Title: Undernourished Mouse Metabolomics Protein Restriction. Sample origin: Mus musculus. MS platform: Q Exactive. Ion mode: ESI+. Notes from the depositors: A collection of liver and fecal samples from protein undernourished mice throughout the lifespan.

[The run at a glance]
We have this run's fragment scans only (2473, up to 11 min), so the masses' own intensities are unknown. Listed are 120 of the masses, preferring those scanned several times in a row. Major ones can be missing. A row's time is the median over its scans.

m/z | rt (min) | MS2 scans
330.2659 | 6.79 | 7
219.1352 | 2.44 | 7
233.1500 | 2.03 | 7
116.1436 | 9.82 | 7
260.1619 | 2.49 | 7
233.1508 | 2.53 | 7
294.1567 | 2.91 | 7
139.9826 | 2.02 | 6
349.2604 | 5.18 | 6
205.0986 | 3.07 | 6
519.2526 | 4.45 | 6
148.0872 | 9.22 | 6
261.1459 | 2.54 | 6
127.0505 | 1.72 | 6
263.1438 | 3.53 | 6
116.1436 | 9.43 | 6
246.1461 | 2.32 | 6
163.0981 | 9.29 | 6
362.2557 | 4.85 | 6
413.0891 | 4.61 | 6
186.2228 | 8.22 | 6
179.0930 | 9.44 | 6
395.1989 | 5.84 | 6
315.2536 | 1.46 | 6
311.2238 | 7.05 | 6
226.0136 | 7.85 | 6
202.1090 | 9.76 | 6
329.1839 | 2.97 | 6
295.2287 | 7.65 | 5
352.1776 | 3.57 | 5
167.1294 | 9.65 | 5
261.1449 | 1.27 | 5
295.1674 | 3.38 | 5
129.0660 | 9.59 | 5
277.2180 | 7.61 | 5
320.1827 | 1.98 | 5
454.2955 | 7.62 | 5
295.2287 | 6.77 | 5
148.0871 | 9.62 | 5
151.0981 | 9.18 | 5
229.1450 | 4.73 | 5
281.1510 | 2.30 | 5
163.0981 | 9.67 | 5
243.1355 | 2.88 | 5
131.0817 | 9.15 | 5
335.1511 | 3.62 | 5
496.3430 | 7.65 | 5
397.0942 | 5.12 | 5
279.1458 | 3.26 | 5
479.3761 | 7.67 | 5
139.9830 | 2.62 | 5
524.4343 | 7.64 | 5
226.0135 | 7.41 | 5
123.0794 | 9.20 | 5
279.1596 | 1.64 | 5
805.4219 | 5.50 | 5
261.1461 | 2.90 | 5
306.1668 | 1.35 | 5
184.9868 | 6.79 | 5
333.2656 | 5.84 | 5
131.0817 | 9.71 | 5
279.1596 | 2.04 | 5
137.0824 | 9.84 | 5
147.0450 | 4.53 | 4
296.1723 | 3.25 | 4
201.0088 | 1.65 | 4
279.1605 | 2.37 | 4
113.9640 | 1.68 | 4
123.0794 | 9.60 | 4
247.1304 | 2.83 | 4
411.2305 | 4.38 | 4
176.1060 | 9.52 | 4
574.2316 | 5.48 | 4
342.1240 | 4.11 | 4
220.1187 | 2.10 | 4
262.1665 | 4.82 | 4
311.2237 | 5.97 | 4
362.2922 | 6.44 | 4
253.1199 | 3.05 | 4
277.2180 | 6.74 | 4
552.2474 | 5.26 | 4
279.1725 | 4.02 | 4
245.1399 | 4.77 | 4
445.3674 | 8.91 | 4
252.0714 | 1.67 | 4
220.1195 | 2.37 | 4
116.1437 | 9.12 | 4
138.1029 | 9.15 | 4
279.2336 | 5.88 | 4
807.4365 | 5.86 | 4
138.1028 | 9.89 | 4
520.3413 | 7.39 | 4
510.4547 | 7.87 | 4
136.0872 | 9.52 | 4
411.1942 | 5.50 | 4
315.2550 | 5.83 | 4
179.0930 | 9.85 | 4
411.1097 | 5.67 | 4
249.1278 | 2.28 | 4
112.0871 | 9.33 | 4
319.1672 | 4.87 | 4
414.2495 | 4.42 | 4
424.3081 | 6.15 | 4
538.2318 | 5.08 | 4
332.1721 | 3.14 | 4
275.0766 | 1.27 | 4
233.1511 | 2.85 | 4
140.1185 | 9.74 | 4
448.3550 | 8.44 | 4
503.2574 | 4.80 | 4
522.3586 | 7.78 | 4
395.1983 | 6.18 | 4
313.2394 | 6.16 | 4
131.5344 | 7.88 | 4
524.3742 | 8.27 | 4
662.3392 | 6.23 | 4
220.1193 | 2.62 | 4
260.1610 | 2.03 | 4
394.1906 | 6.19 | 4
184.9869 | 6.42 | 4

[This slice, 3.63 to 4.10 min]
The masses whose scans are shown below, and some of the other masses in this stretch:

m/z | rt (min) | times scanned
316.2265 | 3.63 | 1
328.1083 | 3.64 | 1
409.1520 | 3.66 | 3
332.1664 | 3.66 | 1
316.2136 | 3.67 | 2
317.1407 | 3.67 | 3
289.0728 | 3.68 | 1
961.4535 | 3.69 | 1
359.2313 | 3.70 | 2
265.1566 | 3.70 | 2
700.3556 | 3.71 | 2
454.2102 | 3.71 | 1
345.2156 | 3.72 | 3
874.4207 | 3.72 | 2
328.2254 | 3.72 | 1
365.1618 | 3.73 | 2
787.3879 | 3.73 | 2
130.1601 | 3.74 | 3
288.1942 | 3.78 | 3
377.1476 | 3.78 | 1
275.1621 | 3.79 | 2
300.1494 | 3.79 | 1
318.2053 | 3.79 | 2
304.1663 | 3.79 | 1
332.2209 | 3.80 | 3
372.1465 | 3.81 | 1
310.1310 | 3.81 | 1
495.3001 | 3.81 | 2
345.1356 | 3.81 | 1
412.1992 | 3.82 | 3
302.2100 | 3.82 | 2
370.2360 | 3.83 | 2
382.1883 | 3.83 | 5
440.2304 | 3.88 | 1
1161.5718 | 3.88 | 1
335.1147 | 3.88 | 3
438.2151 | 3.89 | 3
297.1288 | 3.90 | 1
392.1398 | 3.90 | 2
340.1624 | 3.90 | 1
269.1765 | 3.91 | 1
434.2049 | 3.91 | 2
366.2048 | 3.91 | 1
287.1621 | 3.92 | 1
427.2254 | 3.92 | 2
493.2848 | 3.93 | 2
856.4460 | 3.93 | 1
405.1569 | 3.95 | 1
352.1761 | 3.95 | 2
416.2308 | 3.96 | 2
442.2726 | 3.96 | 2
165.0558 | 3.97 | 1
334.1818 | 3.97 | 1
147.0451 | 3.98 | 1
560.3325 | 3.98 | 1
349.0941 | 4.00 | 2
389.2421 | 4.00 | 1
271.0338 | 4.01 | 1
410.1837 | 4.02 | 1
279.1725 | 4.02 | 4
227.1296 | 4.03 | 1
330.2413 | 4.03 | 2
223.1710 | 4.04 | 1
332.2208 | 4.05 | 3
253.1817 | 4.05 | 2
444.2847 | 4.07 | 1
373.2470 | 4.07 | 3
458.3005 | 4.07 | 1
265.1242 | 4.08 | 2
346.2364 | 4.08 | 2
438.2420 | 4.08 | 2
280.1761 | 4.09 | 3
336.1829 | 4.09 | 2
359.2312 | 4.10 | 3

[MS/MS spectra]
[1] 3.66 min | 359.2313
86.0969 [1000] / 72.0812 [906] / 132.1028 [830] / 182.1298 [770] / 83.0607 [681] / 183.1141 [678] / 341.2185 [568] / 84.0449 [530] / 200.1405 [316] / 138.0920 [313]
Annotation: Tentatively Gln-Val-Leu, CC(C)CC(NC(=O)C(NC(=O)C(N)CCC(N)=O)C(C)C)C(=O)O or a related isomer (C16H30N4O5, [M+H]+). Estimated probability 0.51.
Chance of each structure for C16H30N4O5 [M+H]+:
- Gln-Val-Leu, CC(C)CC(NC(=O)C(NC(=O)C(N)CCC(N)=O)C(C)C)C(=O)O (0.33)
- Gln-Val-Ile, CCC(C)C(NC(=O)C(NC(=O)C(N)CCC(N)=O)C(C)C)C(=O)O (0.12)
- not listed (0.55)
Assigned peaks:
- 200.1405: C9H18N3O2+
- 183.1141: C9H15N2O2+
- 182.1298: C9H16N3O+
- 138.0920: C8H12NO+
- 132.1028: C6H14NO2+
- 86.0969: C5H12N+
- 84.0449: C4H6NO+
- 83.0607: C4H7N2+
- 72.0812: C4H10N+

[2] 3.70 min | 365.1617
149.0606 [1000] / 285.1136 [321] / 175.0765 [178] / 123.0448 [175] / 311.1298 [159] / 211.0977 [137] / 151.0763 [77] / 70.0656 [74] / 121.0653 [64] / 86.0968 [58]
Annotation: Ion C19H25O7+, likely [M+H]+ of C19H24O7; structure open. Estimated probability 0.89.
Assigned peaks:
- 311.1298: C19H19O4+
- 285.1136: C17H17O4+
- 211.0977: C11H15O4+
- 175.0765: C11H11O2+
- 151.0763: C9H11O2+
- 149.0606: C9H9O2+
- 123.0448: C7H7O2+
- 121.0653: C8H9O+

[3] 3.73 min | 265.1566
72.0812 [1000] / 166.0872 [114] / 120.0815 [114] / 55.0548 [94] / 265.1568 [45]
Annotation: [M+H]+ of C14H20N2O3; probably Valylphenylalanine, CC(C)C(N)C(=O)NC(Cc1ccccc1)C(=O)O or a near isomer. Estimated probability 0.77. Likely class: Carboxylic acids and derivatives.
Assigned peaks:
- 265.1568: C14H21N2O3+ (precursor)
- 166.0872: C9H12NO2+
- 120.0815: C8H10N+
- 72.0812: C4H10N+
- 55.0548: C4H7+

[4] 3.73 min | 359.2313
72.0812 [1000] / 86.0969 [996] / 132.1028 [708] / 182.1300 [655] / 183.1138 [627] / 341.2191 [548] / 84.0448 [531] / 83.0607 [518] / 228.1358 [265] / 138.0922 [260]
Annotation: Tentatively Gln-Val-Leu, CC(C)CC(NC(=O)C(NC(=O)C(N)CCC(N)=O)C(C)C)C(=O)O or a related isomer (C16H30N4O5, [M+H]+). Estimated probability 0.51.
Chance of each structure for C16H30N4O5 [M+H]+:
- Gln-Val-Leu, CC(C)CC(NC(=O)C(NC(=O)C(N)CCC(N)=O)C(C)C)C(=O)O (0.33)
- Gln-Val-Ile, CCC(C)C(NC(=O)C(NC(=O)C(N)CCC(N)=O)C(C)C)C(=O)O (0.12)
- not listed (0.55)
Assigned peaks:
- 341.2191: C16H29N4O4+
- 228.1358: C10H18N3O3+
- 183.1138: C9H15N2O2+
- 182.1300: C9H16N3O+
- 138.0922: C8H12NO+
- 132.1028: C6H14NO2+
- 86.0969: C5H12N+
- 84.0448: C4H6NO+
- 83.0607: C4H7N2+
- 72.0812: C4H10N+

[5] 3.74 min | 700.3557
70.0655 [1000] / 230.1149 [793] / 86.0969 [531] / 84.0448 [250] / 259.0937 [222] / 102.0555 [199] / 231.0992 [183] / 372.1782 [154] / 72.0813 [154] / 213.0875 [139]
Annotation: Tentatively CCC(C)C(NC(=O)C(CCC(=O)O)NC(=O)C(N)CCC(=O)O)C(=O)NC(C(=O)N1CCCC1C(=O)NC(CC(N)=O)C(=O)O)C(C)C or a related isomer (C30H49N7O12, [M+H]+). Estimated probability 0.54. Likely class: Carboxylic acids and derivatives.
Assigned peaks:
- 259.0937: C10H15N2O6+
- 230.1149: C9H16N3O4+
- 213.0875: C9H13N2O4+
- 102.0555: C4H8NO2+
- 86.0969: C5H12N+
- 84.0448: C4H6NO+
- 72.0813: C4H10N+
- 70.0655: C4H8N+

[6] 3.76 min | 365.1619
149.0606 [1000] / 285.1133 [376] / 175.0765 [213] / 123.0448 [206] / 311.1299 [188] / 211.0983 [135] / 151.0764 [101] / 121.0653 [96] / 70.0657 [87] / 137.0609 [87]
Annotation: Ion C19H25O7+, likely [M+H]+ of C19H24O7; structure open. Estimated probability 0.89.
Assigned peaks:
- 311.1299: C19H19O4+
- 285.1133: C17H17O4+
- 211.0983: C11H15O4+
- 175.0765: C11H11O2+
- 151.0764: C9H11O2+
- 149.0606: C9H9O2+
- 137.0609: C8H9O2+
- 123.0448: C7H7O2+
- 121.0653: C8H9O+

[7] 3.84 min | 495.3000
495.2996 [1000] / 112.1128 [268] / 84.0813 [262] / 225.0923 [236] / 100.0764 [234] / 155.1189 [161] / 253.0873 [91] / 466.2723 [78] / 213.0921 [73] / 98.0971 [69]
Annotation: Ion C28H39N4O4+, likely [M+H]+ of C28H38N4O4; structure open. Estimated probability 0.97. Likely class: Macrolactams.
Chance of each structure for C28H38N4O4 [M+H]+:
- O=C1CC2NCCCNCCCCN(CCCN1)C(=O)CCc1ccc(O)c(c1)Oc1ccc2cc1 (in silico) (0.17)
- O=C1CC2NCCCNCCCCN(CCCN1)C(=O)C(Cc1ccc(O)cc1)c1cc2ccc1O (in silico) (0.03)
- not listed (0.80)
Assigned peaks:
- 495.2996: C28H39N4O4+ (precursor)
- 466.2723: C27H36N3O4+
- 253.0873: C16H13O3+
- 225.0923: C15H13O2+
- 213.0921: C14H13O2+
- 155.1189: C8H15N2O+
- 112.1128: C7H14N+
- 100.0764: C5H10NO+
- 98.0971: C6H12N+
- 84.0813: C5H10N+

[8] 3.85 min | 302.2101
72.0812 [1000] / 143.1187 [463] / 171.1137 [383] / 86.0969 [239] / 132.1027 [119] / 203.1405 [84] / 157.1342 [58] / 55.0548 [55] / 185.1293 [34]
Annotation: Ion C14H28N3O4+, likely [M+H]+ of C14H27N3O4; structure open. Estimated probability 0.98.
Chance of each structure for C14H27N3O4 [M+H]+:
- Ala-Val-Ile, CCC(C)C(NC(=O)C(NC(=O)C(C)N)C(C)C)C(=O)O (0.18)
- Ala-Val-Leu, CC(C)CC(NC(=O)C(NC(=O)C(C)N)C(C)C)C(=O)O (0.12)
- not listed (0.70)
Assigned peaks:
- 203.1405: C9H19N2O3+
- 171.1137: C8H15N2O2+
- 157.1342: C8H17N2O+
- 143.1187: C7H15N2O+
- 132.1027: C6H14NO2+
- 86.0969: C5H12N+
- 72.0812: C4H10N+
- 55.0548: C4H7+

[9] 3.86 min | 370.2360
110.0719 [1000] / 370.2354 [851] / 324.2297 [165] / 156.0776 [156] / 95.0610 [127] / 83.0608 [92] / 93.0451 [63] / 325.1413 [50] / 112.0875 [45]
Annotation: Best ion formula, uncertain: C18H32N3O5+. Estimated probability 0.84. Likely class: Carboxylic acids and derivatives.
Assigned peaks:
- 370.2354: C18H32N3O5+ (precursor)
- 324.2297: C17H30N3O3+
- 156.0776: C6H10N3O2+
- 112.0875: C5H10N3+
- 110.0719: C5H8N3+
- 95.0610: C5H7N2+
- 93.0451: C5H5N2+
- 83.0608: C4H7N2+

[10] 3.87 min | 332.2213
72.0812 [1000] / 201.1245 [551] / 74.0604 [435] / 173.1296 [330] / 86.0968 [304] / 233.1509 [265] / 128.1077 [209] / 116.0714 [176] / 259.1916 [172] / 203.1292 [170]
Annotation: Ion C15H30N3O5+, likely [M+H]+ of C15H29N3O5; structure open. Estimated probability 0.95.
Chance of each structure for C15H29N3O5 [M+H]+:
- Thr-Val-Ile, CCC(C)C(NC(=O)C(NC(=O)C(N)C(C)O)C(C)C)C(=O)O (0.21)
- Thr-Val-Leu, CC(C)CC(NC(=O)C(NC(=O)C(N)C(C)O)C(C)C)C(=O)O (0.17)
- not listed (0.62)
Assigned peaks:
- 259.1916: C14H27O4+
- 233.1509: C10H21N2O4+
- 201.1245: C9H17N2O3+
- 173.1296: C8H17N2O2+
- 128.1077: C7H14NO+
- 116.0714: C5H10NO2+
- 86.0968: C5H12N+
- 74.0604: C3H8NO+
- 72.0812: C4H10N+

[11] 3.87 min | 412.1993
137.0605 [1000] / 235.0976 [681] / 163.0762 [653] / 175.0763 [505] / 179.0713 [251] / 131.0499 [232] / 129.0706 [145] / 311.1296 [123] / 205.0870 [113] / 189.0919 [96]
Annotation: Ion C20H30NO8+, likely [M+NH4]+ of C20H26O8; structure open. Estimated probability 0.96.
Assigned peaks:
- 311.1296: C19H19O4+
- 235.0976: C13H15O4+
- 205.0870: C12H13O3+
- 189.0919: C12H13O2+
- 179.0713: C10H11O3+
- 175.0763: C11H11O2+
- 163.0762: C10H11O2+
- 137.0605: C8H9O2+
- 131.0499: C9H7O+
- 129.0706: C10H9+

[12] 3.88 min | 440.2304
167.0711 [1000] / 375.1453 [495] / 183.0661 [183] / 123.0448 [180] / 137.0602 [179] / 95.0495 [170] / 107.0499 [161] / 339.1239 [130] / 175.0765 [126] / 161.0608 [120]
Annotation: Ion C22H34NO8+, likely [M+NH4]+ of C22H30O8; structure open. Estimated probability 0.83.
Chance of each structure for C22H30O8 [M+NH4]+:
- 5,5'-Dimethoxysecoisolariciresinol, COc1cc(CC(CO)C(CO)Cc2cc(OC)c(O)c(OC)c2)cc(OC)c1O (0.31)
- not listed (0.69)
Assigned peaks:
- 183.0661: C9H11O4+
- 175.0765: C11H11O2+
- 167.0711: C9H11O3+
- 161.0608: C10H9O2+
- 137.0602: C8H9O2+
- 123.0448: C7H7O2+
- 107.0499: C7H7O+
- 95.0495: C6H7O+

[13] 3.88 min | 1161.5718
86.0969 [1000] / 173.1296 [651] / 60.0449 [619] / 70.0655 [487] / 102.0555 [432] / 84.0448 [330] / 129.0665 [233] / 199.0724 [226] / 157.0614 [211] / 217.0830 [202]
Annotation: By mass alone: 173.1296 C8H17N2O2+, 157.0614 C6H9N2O3+, 129.0665 C5H9N2O2+, 102.0555 C4H8NO2+, 86.0969 C5H12N+, 84.0448 C4H6NO+, 70.0655 C4H8N+, 60.0449 C2H6NO+. Commonly read as 86.0969 (leucine or isoleucine immonium), 84.0448 (glutamate or glutamine fragment), 70.0655 (proline immonium), though other structures fit. No confident formula. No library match.

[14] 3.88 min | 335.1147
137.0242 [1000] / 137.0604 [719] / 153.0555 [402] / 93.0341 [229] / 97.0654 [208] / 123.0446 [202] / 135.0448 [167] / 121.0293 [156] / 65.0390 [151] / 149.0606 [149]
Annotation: Ion C17H19O7+, likely [M+H]+ of C17H18O7; structure open. Estimated probability 0.82.
Chance of each structure for C17H18O7 [M+H]+:
- COc1cc(CO)ccc1OC(CO)C(=O)c1ccc(O)c(O)c1 (in silico) (0.19)
- not listed (0.81)
Assigned peaks:
- 153.0555: C8H9O3+
- 149.0606: C9H9O2+
- 137.0604: C8H9O2+
- 137.0242: C7H5O3+
- 135.0448: C8H7O2+
- 123.0446: C7H7O2+
- 121.0293: C7H5O2+
- 97.0654: C6H9O+
- 93.0341: C6H5O+
- 65.0390: C5H5+

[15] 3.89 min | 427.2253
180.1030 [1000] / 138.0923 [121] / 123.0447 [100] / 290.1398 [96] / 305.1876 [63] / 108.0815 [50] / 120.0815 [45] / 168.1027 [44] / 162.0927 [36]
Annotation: Ion formula C24H31N2O5+; adduct and structure open. Estimated probability 0.92.
Assigned peaks:
- 305.1876: C17H25N2O3+
- 290.1398: C16H20NO4+
- 180.1030: C10H14NO2+
- 168.1027: C9H14NO2+
- 138.0923: C8H12NO+
- 123.0447: C7H7O2+
- 120.0815: C8H10N+
- 108.0815: C7H10N+

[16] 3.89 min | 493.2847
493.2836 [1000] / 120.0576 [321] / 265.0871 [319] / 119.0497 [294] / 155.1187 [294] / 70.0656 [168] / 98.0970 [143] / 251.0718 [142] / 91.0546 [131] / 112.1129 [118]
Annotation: Ion C28H37N4O4+, likely [M+H]+ of C28H36N4O4; structure open. Estimated probability 0.76.
Chance of each structure for C28H36N4O4 [M+H]+:
- O=C1C2c3cc(ccc3OC2c2ccc(O)cc2)C2CC(O)=NCCCN1CCCCNCCCN2 (0.24)
- O=C1CC2NCCCNCCCCN(CCCN1)C(=O)C=Cc1ccc(O)c(c1)Oc1ccc2cc1 (0.20)
- O=C1CC2NCCCNCCCCN(CCCN1)C(=O)C1c3c(cccc32)OC1c1ccc(O)cc1 (0.06)
- O=C1CC2NCCCCNCCCN(CCCN1)C(=O)C1c3cc2ccc3OC1c1ccc(O)cc1 (0.03)
- not listed (0.47)
Assigned peaks:
- 493.2836: C28H37N4O4+ (precursor)
- 265.0871: C17H13O3+
- 251.0718: C16H11O3+
- 155.1187: C8H15N2O+
- 120.0576: C8H8O+•
- 119.0497: C8H7O+
- 112.1129: C7H14N+
- 98.0970: C6H12N+
- 91.0546: C7H7+
- 70.0656: C4H8N+

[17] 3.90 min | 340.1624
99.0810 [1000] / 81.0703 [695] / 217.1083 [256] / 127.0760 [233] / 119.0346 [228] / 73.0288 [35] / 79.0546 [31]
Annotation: Ion C13H26NO9+, likely [M+NH4]+ of C13H22O9; structure open. Estimated probability 0.84.
Assigned peaks:
- 217.1083: C10H17O5+
- 127.0760: C7H11O2+
- 119.0346: C4H7O4+
- 99.0810: C6H11O+
- 81.0703: C6H9+

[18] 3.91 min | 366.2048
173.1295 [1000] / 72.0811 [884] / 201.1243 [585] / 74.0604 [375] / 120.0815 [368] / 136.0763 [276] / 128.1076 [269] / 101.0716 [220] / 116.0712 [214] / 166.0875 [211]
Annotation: Ion C18H28N3O5+, likely [M+H]+ of C18H27N3O5; structure open. Estimated probability 0.99. Likely class: Polypeptides.
Chance of each structure for C18H27N3O5 [M+H]+:
- Val-Thr-Phe, CC(C)C(N)C(=O)NC(C(=O)NC(Cc1ccccc1)C(=O)O)C(C)O (0.26)
- Thr-Val-Phe, CC(C)C(NC(=O)C(N)C(C)O)C(=O)NC(Cc1ccccc1)C(=O)O (0.08)
- not listed (0.66)
Assigned peaks:
- 201.1243: C9H17N2O3+
- 173.1295: C8H17N2O2+
- 166.0875: C9H12NO2+
- 136.0763: C8H10NO+
- 128.1076: C7H14NO+
- 120.0815: C8H10N+
- 116.0712: C5H10NO2+
- 101.0716: C4H9N2O+
- 74.0604: C3H8NO+
- 72.0811: C4H10N+

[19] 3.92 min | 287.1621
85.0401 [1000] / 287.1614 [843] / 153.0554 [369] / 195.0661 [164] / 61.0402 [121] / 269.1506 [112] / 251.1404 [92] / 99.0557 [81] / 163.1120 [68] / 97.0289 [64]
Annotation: Best ion formula, uncertain: C13H23N2O5+. This scan alone may not settle the call. Estimated probability 0.71.
Assigned peaks:
- 287.1614: C13H23N2O5+ (precursor)
- 269.1506: C13H21N2O4+
- 251.1404: C13H19N2O3+
- 195.0661: C10H11O4+
- 163.1120: C11H15O+
- 153.0554: C8H9O3+
- 99.0557: C4H7N2O+
- 97.0289: C5H5O2+
- 85.0401: C3H5N2O+

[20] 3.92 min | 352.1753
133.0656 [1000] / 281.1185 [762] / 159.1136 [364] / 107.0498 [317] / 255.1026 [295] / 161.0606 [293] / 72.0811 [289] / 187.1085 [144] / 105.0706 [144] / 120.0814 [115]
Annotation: Best ion formula, uncertain: C16H27NNaO6+. Another ion of the same compound would help confirm this. Estimated probability 0.53.
Assigned peaks:
- 161.0606: C10H9O2+
- 133.0656: C9H9O+
- 120.0814: C8H10N+
- 107.0498: C7H7O+
- 105.0706: C8H9+
- 72.0811: C4H10N+

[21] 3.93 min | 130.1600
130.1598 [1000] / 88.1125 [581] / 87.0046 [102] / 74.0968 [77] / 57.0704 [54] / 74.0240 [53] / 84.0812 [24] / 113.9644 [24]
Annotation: Ion formula C8H20N+; adduct and structure open. Estimated probability 1.00. Likely class: Organonitrogen compounds.
Assigned peaks:
- 130.1598: C8H20N+ (precursor)
- 88.1125: C5H14N+
- 74.0968: C4H12N+
- 57.0704: C4H9+

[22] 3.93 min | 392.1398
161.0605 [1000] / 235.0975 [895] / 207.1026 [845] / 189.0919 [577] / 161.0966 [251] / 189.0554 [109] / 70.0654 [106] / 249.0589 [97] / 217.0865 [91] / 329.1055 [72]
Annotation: Best ion formula, uncertain: C16H26NO8S+. Estimated probability 0.69.
Assigned peaks:
- 249.0589: C13H13O3S+
- 235.0975: C13H15O4+
- 217.0865: C13H13O3+
- 207.1026: C12H15O3+
- 189.0919: C12H13O2+
- 189.0554: C11H9O3+
- 161.0966: C11H13O+
- 161.0605: C10H9O2+

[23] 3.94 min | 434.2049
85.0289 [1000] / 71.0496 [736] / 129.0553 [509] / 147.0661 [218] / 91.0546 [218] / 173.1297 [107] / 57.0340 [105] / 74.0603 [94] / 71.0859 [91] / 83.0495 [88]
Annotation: Ion formula C19H32NO10+; adduct and structure open. Estimated probability 1.00. Likely class: Organooxygen compounds.
Assigned peaks:
- 147.0661: C6H11O4+
- 129.0553: C6H9O3+
- 91.0546: C7H7+
- 85.0289: C4H5O2+
- 83.0495: C5H7O+
- 71.0859: C5H11+
- 71.0496: C4H7O+
- 57.0340: C3H5O+

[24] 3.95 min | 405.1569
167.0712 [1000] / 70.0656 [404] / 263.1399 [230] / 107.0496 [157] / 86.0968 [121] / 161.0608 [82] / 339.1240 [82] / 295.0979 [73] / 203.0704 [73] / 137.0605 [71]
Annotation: By mass alone: 107.0496 C7H7O+, 86.0968 C5H12N+, 70.0656 C4H8N+. Commonly read as 70.0656 (proline immonium), though other structures fit. No confident formula. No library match.

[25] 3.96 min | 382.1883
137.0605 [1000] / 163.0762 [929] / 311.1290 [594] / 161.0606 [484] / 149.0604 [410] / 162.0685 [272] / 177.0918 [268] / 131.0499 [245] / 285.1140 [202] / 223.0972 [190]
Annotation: Ion C19H28NO7+, likely [M+NH4]+ of C19H24O7; structure open. Estimated probability 0.99.
Chance of each structure for C19H24O7 [M+NH4]+:
- COc1cc(C(O)C(CO)Oc2ccc(CCCO)cc2O)ccc1O (0.45)
- COc1cc(C(O)C(CO)Oc2ccc(C(C)O)cc2OC)ccc1O (0.11)
- COc1cc(CCCO)ccc1OC(CO)C(O)c1ccc(O)c(O)c1 (0.04)
- not listed (0.40)
Assigned peaks:
- 311.1290: C19H19O4+
- 285.1140: C17H17O4+
- 223.0972: C12H15O4+
- 177.0918: C11H13O2+
- 163.0762: C10H11O2+
- 162.0685: C10H10O2+•
- 161.0606: C10H9O2+
- 149.0604: C9H9O2+
- 137.0605: C8H9O2+
- 131.0499: C9H7O+

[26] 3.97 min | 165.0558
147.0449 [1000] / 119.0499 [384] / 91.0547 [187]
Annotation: Ion formula C9H9O3+; adduct and structure open. Estimated probability 1.00.
Assigned peaks:
- 147.0449: C9H7O2+
- 119.0499: C8H7O+
- 91.0547: C7H7+

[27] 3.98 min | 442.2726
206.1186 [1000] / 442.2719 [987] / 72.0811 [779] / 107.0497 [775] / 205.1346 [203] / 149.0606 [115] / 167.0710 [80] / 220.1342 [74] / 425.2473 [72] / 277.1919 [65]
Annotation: Ion C25H36N3O4+, likely [M+H]+ of C25H35N3O4; structure open. Estimated probability 0.98. Likely class: Phenols.
Chance of each structure for C25H35N3O4 [M+H]+:
- NCCCCN(CCCNC(=O)CCc1ccc(O)cc1)C(=O)CCc1ccc(O)cc1 (in silico) (0.17)
- O=C(CCc1ccc(O)cc1)NCCCCNCCCNC(=O)CCc1ccc(O)cc1 (in silico) (0.03)
- not listed (0.80)
Assigned peaks:
- 442.2719: C25H36N3O4+ (precursor)
- 425.2473: C25H33N2O4+
- 277.1919: C16H25N2O2+
- 220.1342: C13H18NO2+
- 206.1186: C12H16NO2+
- 205.1346: C12H17N2O+
- 167.0710: C9H11O3+
- 149.0606: C9H9O2+
- 107.0497: C7H7O+
- 72.0811: C4H10N+

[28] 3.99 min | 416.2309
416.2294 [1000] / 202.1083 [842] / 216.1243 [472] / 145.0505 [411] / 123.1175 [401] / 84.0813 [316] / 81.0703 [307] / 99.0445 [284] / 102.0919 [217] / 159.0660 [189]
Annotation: Ion C20H34NO8+, likely [M+H]+ of C20H33NO8; structure open. Estimated probability 0.79.
Chance of each structure for C20H33NO8 [M+H]+:
- COC(=O)CCC(=O)OC1CC(C)(C)N(CCOC(=O)CCC(=O)O)C(C)(C)C1 (in silico) (0.18)
- not listed (0.82)
Assigned peaks:
- 416.2294: C20H34NO8+ (precursor)
- 216.1243: C10H18NO4+
- 202.1083: C9H16NO4+
- 159.0660: C7H11O4+
- 145.0505: C6H9O4+
- 123.1175: C9H15+
- 102.0919: C5H12NO+
- 99.0445: C5H7O2+
- 84.0813: C5H10N+
- 81.0703: C6H9+

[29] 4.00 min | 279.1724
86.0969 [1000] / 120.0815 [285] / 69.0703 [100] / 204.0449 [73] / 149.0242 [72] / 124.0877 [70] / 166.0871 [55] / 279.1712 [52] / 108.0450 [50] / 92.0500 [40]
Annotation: Ion C15H23N2O3+, likely [M+H]+ of C15H22N2O3; structure open. Estimated probability 0.97. Likely class: Carboxylic acids and derivatives.
Chance of each structure for C15H22N2O3 [M+H]+:
- H-Ile-Phe, CCC(C)C(N)C(=O)NC(Cc1ccccc1)C(=O)O (0.16)
- H-Leu-Phe-OH, CC(C)CC(N)C(=O)NC(Cc1ccccc1)C(=O)O (0.12)
- not listed (0.72)
Assigned peaks:
- 279.1712: C15H23N2O3+ (precursor)
- 166.0871: C9H12NO2+
- 149.0242: C8H5O3+
- 120.0815: C8H10N+
- 108.0450: C6H6NO+
- 92.0500: C6H6N+
- 86.0969: C5H12N+
- 69.0703: C5H9+

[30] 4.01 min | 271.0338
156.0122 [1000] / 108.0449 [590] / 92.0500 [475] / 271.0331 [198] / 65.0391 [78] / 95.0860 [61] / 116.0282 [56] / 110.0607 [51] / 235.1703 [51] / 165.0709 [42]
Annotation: Level 2: sulfamethizole | C9H10N4O2S2 | [M+H]+ | N(c1nnc(C)s1)S(=O)(=O)c1ccc(N)cc1. Compound class: Benzene and substituted derivatives.
Assigned peaks:
- 271.0331: C9H11N4O2S2+ (precursor)
- 156.0122: C6H6NO2S+ from *S(=O)(=O)c1ccc(N)cc1
- 116.0282: C3H6N3S+
- 110.0607: C6H8NO+
- 108.0449: C6H6NO+
- 92.0500: C6H6N+ from *c1ccc(N)cc1
- 65.0391: C5H5+

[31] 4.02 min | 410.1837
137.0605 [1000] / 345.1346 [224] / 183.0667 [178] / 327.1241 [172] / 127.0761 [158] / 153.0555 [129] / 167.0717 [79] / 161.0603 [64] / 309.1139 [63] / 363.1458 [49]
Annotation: Ion C20H28NO8+, likely [M+NH4]+ of C20H24O8; structure open. Estimated probability 0.88.
Chance of each structure for C20H24O8 [M+NH4]+:
- Massoniresinol, COc1cc(CC2(O)COC(c3ccc(O)c(OC)c3)C2(O)CO)ccc1O (0.09)
- COc1cc(C2Oc3c(OC)cc(C(O)C(O)CO)cc3C2CO)ccc1O (0.06)
- not listed (0.85)
Assigned peaks:
- 363.1458: C19H23O7+
- 345.1346: C19H21O6+
- 327.1241: C19H19O5+
- 309.1139: C19H17O4+
- 183.0667: C9H11O4+
- 167.0717: C9H11O3+
- 161.0603: C10H9O2+
- 153.0555: C8H9O3+
- 137.0605: C8H9O2+
- 127.0761: C7H11O2+

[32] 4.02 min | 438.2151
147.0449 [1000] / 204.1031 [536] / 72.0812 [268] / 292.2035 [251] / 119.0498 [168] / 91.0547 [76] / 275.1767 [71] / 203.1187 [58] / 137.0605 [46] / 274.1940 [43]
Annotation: Best ion formula, uncertain: C22H32NO8+. This scan alone may not settle the call. Estimated probability 0.78.
Assigned peaks:
- 204.1031: C12H14NO2+
- 147.0449: C9H7O2+
- 137.0605: C8H9O2+
- 119.0498: C8H7O+
- 91.0547: C7H7+

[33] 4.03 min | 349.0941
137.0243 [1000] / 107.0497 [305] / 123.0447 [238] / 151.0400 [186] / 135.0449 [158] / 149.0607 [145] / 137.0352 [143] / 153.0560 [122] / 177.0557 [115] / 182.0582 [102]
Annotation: Ion C17H17O8+, likely [M+H]+ of C17H16O8; structure open. Estimated probability 0.95.
Chance of each structure for C17H16O8 [M+H]+:
- COc1cc(C(=O)O)ccc1OC(CO)C(=O)c1ccc(O)c(O)c1 (in silico) (0.10)
- crassifogenin C, O=C(c1ccc(O)c(O)c1)C(O)CC1(c2ccc(O)c(O)c2)OC1O (0.05)
- not listed (0.85)
Assigned peaks:
- 182.0582: C9H10O4+•
- 177.0557: C10H9O3+
- 153.0560: C8H9O3+
- 151.0400: C8H7O3+
- 149.0607: C9H9O2+
- 137.0243: C7H5O3+
- 135.0449: C8H7O2+
- 123.0447: C7H7O2+
- 107.0497: C7H7O+

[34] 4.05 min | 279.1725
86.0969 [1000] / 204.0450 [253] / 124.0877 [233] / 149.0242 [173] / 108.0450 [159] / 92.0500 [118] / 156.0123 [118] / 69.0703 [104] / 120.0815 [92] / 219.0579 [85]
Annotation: Ion C15H23N2O3+, likely [M+H]+ of C15H22N2O3; structure open. Estimated probability 0.96.
Chance of each structure for C15H22N2O3 [M+H]+:
- H-Ile-Phe, CCC(C)C(N)C(=O)NC(Cc1ccccc1)C(=O)O (0.16)
- H-Leu-Phe-OH, CC(C)CC(N)C(=O)NC(Cc1ccccc1)C(=O)O (0.12)
- not listed (0.72)
Assigned peaks:
- 149.0242: C8H5O3+
- 120.0815: C8H10N+
- 108.0450: C6H6NO+
- 92.0500: C6H6N+
- 86.0969: C5H12N+
- 69.0703: C5H9+

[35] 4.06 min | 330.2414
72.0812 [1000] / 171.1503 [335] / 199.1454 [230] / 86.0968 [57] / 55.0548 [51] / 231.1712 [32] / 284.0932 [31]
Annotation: Tentatively Val-Val-Ile, CCC(C)C(NC(=O)C(NC(=O)C(N)C(C)C)C(C)C)C(=O)O or a related isomer (C16H31N3O4, [M+H]+). Estimated probability 0.52. Likely class: Polypeptides.
Chance of each structure for C16H31N3O4 [M+H]+:
- Val-Val-Ile, CCC(C)C(NC(=O)C(NC(=O)C(N)C(C)C)C(C)C)C(=O)O (0.21)
- Val-Ile-Val, CCC(C)C(NC(=O)C(N)C(C)C)C(=O)NC(C(=O)O)C(C)C (0.13)
- not listed (0.66)
Assigned peaks:
- 199.1454: C10H19N2O2+
- 171.1503: C9H19N2O+
- 86.0968: C5H12N+
- 72.0812: C4H10N+
- 55.0548: C4H7+

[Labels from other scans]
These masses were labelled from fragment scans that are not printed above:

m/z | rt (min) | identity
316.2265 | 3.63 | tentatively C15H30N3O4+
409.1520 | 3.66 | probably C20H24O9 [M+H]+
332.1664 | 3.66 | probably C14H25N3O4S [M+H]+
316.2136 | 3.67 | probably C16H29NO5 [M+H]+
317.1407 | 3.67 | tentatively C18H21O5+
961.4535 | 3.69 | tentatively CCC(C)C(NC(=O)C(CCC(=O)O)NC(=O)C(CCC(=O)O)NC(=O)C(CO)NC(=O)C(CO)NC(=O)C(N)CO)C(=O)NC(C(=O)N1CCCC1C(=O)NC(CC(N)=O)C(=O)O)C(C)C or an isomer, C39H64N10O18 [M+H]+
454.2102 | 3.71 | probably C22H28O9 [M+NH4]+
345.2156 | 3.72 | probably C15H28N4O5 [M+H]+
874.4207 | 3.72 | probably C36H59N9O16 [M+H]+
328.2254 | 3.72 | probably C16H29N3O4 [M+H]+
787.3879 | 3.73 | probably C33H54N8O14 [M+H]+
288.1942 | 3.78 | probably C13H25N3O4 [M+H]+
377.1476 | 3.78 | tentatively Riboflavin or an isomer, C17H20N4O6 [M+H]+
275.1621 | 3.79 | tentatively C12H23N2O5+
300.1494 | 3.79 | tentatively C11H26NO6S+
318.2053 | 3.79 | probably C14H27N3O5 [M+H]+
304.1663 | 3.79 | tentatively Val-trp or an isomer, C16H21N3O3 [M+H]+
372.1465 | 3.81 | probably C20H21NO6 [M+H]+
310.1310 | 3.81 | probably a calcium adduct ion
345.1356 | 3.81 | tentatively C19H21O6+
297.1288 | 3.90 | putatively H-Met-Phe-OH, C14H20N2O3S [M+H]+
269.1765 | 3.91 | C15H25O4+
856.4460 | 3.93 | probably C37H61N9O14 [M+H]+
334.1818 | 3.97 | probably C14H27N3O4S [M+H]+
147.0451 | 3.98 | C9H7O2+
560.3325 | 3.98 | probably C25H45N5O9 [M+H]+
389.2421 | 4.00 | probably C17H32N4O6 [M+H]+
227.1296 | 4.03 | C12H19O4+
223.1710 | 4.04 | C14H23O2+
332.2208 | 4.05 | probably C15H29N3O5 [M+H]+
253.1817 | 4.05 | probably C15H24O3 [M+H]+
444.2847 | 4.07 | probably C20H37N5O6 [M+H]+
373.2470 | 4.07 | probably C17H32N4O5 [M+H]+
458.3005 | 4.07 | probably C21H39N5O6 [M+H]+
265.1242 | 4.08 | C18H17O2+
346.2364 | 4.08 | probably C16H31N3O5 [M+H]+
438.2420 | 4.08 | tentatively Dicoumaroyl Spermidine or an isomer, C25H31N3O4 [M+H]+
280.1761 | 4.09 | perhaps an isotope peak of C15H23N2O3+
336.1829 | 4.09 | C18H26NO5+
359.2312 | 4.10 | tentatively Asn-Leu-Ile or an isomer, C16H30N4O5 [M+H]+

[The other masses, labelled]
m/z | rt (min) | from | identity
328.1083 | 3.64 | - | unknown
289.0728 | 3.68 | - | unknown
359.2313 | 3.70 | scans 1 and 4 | tentatively Gln-Val-Leu or an isomer, C16H30N4O5 [M+H]+
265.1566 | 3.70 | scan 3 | likely Valylphenylalanine or an isomer, C14H20N2O3 [M+H]+
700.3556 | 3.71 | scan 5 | tentatively CCC(C)C(NC(=O)C(CCC(=O)O)NC(=O)C(N)CCC(=O)O)C(=O)NC(C(=O)N1CCCC1C(=O)NC(CC(N)=O)C(=O)O)C(C)C or an isomer, C30H49N7O12 [M+H]+
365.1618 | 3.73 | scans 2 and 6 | probably C19H24O7 [M+H]+
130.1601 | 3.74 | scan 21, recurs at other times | C8H20N+ (perhaps background, or a peak's tail)
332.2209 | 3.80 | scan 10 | probably C15H29N3O5 [M+H]+
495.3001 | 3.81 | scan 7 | probably C28H38N4O4 [M+H]+
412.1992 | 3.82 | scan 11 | probably C20H26O8 [M+NH4]+
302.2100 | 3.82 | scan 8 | probably C14H27N3O4 [M+H]+
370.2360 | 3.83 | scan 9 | tentatively C18H32N3O5+
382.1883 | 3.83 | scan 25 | probably C19H24O7 [M+NH4]+
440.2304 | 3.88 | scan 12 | probably C22H30O8 [M+NH4]+
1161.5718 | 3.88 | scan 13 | unknown
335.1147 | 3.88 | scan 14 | probably C17H18O7 [M+H]+
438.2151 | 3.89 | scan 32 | tentatively C22H32NO8+
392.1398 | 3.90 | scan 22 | tentatively C16H26NO8S+
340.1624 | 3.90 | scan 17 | probably C13H22O9 [M+NH4]+
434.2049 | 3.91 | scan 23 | C19H32NO10+
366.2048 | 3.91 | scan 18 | probably C18H27N3O5 [M+H]+
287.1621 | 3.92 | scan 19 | tentatively C13H23N2O5+
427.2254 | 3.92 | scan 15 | C24H31N2O5+
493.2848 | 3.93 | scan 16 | probably C28H36N4O4 [M+H]+
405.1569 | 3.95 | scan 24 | unknown
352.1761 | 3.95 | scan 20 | tentatively C16H27NNaO6+
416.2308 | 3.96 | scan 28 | probably C20H33NO8 [M+H]+
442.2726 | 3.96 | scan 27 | probably C25H35N3O4 [M+H]+
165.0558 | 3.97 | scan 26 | C9H9O3+
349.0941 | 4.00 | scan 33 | probably C17H16O8 [M+H]+
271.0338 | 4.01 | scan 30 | putatively sulfamethizole, C9H10N4O2S2 [M+H]+, often an added standard
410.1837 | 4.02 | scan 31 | probably C20H24O8 [M+NH4]+
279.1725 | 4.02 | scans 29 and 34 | probably C15H22N2O3 [M+H]+
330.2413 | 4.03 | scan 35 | tentatively Val-Val-Ile or an isomer, C16H31N3O4 [M+H]+